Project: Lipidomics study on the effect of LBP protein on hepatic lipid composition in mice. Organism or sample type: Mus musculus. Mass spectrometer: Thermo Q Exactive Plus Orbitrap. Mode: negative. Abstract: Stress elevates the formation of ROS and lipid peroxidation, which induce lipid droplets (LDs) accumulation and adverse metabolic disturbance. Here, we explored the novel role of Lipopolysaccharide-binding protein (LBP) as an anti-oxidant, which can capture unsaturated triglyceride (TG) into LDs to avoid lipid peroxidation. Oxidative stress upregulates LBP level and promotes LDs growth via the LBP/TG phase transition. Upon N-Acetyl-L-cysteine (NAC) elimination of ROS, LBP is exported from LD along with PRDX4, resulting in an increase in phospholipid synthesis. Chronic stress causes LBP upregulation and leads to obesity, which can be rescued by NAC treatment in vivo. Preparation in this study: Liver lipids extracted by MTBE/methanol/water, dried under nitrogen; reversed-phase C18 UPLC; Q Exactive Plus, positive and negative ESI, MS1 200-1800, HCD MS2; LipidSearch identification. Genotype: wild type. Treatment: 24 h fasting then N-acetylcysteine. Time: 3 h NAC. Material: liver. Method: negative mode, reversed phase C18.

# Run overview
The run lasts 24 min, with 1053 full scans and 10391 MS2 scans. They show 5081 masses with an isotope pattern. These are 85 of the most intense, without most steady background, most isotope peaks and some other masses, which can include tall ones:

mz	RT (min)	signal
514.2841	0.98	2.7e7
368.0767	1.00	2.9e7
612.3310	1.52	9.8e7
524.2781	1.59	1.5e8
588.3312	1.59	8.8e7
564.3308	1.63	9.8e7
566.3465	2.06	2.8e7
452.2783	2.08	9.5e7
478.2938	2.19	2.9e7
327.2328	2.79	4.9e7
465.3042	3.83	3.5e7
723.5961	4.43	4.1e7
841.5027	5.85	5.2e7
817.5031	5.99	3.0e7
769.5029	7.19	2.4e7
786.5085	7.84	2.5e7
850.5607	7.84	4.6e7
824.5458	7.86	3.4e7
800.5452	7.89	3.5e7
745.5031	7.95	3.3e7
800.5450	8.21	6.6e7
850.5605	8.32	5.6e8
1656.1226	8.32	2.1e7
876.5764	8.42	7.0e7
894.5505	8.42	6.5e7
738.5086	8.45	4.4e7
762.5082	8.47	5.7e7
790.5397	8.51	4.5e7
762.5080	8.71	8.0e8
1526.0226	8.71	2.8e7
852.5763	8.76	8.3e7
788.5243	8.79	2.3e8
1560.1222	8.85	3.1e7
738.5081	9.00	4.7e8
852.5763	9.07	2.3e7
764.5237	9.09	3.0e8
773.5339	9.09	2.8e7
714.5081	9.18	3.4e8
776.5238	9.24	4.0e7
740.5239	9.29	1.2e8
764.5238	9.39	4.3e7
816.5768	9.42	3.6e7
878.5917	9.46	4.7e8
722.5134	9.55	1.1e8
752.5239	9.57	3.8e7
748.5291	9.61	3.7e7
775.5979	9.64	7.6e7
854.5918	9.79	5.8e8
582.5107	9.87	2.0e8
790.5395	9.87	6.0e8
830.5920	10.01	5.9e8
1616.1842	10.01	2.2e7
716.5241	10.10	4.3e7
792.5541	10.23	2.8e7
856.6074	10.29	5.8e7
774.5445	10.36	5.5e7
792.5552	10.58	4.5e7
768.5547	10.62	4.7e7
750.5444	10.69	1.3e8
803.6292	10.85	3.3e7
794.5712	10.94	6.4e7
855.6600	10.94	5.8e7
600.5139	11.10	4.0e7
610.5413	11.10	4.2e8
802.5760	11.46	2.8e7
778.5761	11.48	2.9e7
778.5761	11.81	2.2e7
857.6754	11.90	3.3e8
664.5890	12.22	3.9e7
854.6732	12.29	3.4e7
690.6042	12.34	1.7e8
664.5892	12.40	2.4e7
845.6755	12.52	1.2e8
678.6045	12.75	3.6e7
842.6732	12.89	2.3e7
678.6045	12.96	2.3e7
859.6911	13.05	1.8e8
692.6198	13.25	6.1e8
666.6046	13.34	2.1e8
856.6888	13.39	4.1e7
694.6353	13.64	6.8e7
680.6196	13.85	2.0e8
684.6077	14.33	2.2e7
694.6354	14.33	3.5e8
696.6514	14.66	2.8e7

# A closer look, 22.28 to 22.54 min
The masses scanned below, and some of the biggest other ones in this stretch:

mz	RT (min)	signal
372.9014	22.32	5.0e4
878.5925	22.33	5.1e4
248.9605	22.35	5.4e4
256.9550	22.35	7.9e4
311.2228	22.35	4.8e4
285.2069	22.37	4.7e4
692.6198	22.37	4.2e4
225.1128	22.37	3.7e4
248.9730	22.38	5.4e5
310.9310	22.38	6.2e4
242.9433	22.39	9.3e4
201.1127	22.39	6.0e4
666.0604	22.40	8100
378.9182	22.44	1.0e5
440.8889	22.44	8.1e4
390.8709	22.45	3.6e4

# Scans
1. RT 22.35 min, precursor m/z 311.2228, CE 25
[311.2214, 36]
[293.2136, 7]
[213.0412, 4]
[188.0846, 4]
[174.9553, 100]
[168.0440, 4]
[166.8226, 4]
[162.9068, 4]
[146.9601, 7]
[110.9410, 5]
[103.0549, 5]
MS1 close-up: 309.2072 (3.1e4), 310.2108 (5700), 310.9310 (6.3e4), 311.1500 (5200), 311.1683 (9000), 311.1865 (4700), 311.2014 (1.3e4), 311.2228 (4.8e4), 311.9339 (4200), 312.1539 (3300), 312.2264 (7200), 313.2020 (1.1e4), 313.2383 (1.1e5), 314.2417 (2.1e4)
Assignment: Tentative composition C18H31O4-. This spectrum alone may not be enough to confirm it. Much of the strong signal is not assigned to this ion. The spectrum may be mixed.

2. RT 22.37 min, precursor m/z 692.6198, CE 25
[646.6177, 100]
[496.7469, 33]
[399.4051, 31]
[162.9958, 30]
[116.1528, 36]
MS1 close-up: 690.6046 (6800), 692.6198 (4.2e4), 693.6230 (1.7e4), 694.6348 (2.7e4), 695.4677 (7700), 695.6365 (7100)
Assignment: Tentative composition C43H82NO5-.

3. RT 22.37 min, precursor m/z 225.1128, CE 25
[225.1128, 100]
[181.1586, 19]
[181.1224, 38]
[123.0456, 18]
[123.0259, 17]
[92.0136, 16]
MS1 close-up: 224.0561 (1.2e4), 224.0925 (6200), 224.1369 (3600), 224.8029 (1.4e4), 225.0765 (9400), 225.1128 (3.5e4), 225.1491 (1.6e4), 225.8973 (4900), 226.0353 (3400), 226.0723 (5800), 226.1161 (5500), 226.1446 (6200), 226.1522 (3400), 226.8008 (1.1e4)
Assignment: Tentative composition C12H17O4-. This scan alone may not settle the call. The spectrum may be mixed.
Fragment ions: m/z 225.1128 precursor | m/z 181.1224 C11H17O2- (CO2 lost) | m/z 123.0456 C7H7O2-

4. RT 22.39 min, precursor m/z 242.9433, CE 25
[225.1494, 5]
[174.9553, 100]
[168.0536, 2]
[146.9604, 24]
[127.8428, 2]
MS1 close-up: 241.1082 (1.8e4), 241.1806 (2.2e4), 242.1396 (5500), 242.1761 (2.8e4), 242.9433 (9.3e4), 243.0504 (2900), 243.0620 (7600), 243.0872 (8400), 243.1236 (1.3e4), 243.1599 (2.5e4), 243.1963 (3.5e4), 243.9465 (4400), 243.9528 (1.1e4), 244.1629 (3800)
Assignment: Likely inorganic or metal-containing ion. This scan alone may not settle the call.

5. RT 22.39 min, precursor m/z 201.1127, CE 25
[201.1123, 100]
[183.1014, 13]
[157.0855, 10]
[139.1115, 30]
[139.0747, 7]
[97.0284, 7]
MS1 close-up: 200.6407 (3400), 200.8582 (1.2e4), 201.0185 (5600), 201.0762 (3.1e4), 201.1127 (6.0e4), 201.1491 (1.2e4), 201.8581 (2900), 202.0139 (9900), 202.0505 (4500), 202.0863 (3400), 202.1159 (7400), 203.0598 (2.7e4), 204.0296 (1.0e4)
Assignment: Tentative composition C10H17O4-. This scan alone may not settle the call. The spectrum may be mixed.

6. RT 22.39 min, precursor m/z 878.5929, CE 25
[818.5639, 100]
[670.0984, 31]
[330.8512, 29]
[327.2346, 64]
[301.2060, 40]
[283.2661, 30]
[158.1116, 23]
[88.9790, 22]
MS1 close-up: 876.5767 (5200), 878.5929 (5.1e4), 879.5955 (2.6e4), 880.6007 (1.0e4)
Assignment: Composition C49H85NO10P-; not identified further. This scan alone may not settle the call.

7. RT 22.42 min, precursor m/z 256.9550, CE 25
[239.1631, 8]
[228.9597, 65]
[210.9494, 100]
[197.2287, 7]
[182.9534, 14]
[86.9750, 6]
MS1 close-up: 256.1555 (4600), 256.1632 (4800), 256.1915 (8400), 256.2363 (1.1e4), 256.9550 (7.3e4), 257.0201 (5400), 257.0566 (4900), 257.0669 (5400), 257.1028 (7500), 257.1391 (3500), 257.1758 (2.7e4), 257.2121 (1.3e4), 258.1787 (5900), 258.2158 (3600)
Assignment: Likely inorganic or metal-containing ion.

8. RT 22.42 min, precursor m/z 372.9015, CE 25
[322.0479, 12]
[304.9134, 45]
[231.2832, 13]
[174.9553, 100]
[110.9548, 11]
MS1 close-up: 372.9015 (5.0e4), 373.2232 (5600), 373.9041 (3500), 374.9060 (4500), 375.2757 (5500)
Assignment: Likely inorganic or metal-containing ion. This scan alone may not settle the call.

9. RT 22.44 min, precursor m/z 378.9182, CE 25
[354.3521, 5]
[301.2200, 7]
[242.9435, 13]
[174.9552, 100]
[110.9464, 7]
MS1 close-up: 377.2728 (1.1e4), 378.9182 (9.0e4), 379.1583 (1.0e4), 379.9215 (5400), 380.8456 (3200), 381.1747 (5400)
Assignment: Likely inorganic or metal-containing ion. This scan alone may not settle the call.

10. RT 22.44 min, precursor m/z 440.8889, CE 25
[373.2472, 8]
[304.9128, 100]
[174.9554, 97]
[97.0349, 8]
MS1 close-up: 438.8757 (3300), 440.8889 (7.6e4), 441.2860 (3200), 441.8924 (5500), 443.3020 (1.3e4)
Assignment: Likely inorganic or metal-containing ion.

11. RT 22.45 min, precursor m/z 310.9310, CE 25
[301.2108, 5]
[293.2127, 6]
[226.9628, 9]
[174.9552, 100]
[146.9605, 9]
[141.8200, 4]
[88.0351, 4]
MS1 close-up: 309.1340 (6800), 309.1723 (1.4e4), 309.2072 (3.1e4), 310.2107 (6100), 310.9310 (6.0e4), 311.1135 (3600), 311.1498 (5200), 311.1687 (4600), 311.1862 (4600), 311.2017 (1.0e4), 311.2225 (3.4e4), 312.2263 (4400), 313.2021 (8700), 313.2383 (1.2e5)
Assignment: Likely inorganic or metal-containing ion. The spectrum may be mixed.

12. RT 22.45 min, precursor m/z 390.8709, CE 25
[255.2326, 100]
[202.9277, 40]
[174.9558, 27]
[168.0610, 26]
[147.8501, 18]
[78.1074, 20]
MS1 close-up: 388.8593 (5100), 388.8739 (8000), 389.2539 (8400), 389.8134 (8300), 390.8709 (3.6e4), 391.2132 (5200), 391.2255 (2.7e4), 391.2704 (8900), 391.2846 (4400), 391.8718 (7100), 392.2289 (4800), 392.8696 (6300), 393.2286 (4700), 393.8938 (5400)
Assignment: Likely inorganic or metal-containing ion. The spectrum may be mixed.

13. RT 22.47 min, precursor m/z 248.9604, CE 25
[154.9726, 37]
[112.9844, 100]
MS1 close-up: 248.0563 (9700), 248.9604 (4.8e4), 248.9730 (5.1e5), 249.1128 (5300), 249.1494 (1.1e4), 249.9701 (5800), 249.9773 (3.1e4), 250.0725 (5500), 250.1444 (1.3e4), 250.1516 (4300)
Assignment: Likely inorganic or metal-containing ion. The spectrum may be mixed.

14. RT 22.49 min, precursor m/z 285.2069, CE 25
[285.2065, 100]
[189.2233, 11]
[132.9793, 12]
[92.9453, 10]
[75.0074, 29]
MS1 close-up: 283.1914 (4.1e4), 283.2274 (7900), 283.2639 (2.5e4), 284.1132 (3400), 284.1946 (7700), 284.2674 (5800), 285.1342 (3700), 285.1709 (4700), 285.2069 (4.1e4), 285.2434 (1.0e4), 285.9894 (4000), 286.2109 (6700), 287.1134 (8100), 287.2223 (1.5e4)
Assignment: Tentative composition C16H29O4-.

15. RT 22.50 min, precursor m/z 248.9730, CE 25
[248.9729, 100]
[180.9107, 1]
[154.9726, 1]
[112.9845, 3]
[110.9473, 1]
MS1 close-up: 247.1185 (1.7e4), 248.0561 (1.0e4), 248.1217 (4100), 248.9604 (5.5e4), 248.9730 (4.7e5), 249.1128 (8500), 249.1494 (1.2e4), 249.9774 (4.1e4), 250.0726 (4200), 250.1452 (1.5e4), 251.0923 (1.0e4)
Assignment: Likely inorganic or metal-containing ion.

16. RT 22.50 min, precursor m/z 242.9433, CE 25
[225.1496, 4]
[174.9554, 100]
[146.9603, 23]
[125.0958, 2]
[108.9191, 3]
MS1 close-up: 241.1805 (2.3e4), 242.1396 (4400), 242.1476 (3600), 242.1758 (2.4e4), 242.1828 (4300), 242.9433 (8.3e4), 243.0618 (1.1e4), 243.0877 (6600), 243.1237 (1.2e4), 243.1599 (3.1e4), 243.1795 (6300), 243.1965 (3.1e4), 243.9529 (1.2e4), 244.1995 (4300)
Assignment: Likely inorganic or metal-containing ion. The spectrum may be mixed.

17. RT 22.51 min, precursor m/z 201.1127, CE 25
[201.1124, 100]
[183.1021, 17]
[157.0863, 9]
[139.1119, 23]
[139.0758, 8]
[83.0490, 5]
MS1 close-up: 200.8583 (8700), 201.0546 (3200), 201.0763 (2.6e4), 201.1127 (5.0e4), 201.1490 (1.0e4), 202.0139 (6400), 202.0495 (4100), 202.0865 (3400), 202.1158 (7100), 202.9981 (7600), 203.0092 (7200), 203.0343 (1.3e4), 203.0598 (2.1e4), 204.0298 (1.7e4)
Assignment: Likely formula C10H18O4 ([M-H]-, ion C10H17O4-).
Candidates for C10H18O4 [M-H]-, with the chance of each: 0.17 Sebacic acid, O=C(O)CCCCCCCCC(=O)O | 0.83 something else
Fragment ions: m/z 201.1124 precursor | m/z 183.1021 C10H15O3- (H2O lost) | m/z 157.0863 C8H13O3- (C2H4O lost) | m/z 139.1119 C9H15O- (CH2O3 lost) | m/z 139.0758 C8H11O2- (C2H6O2 lost)

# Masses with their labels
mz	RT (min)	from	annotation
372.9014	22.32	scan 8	probably an inorganic or metal-containing ion
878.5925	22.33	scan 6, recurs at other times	probably C49H85NO10P- (perhaps background, or a peak's tail)
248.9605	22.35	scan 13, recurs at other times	probably an inorganic or metal-containing ion (perhaps background, or a peak's tail)
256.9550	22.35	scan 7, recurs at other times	probably an inorganic or metal-containing ion (perhaps background, or a peak's tail)
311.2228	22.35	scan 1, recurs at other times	tentatively C18H31O4- (the spectrum may be mixed) (perhaps background, or a peak's tail)
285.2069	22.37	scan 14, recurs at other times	tentatively C16H29O4- (perhaps background, or a peak's tail)
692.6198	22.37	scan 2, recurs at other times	tentatively C43H82NO5- (perhaps background, or a peak's tail)
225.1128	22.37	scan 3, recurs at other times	tentatively C12H17O4- (the spectrum may be mixed) (perhaps background, or a peak's tail)
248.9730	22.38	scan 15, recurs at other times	probably an inorganic or metal-containing ion (perhaps background, or a peak's tail)
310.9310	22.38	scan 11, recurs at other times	probably an inorganic or metal-containing ion (perhaps background, or a peak's tail)
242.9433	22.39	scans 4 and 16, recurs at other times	probably an inorganic or metal-containing ion (perhaps background, or a peak's tail)
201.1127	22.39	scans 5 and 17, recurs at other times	probably C10H18O4 [M-H]- (perhaps background, or a peak's tail)
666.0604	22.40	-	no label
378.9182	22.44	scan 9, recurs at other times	probably an inorganic or metal-containing ion (perhaps background, or a peak's tail)
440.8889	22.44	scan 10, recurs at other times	probably an inorganic or metal-containing ion (perhaps background, or a peak's tail)
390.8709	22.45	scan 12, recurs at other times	probably an inorganic or metal-containing ion (perhaps background, or a peak's tail)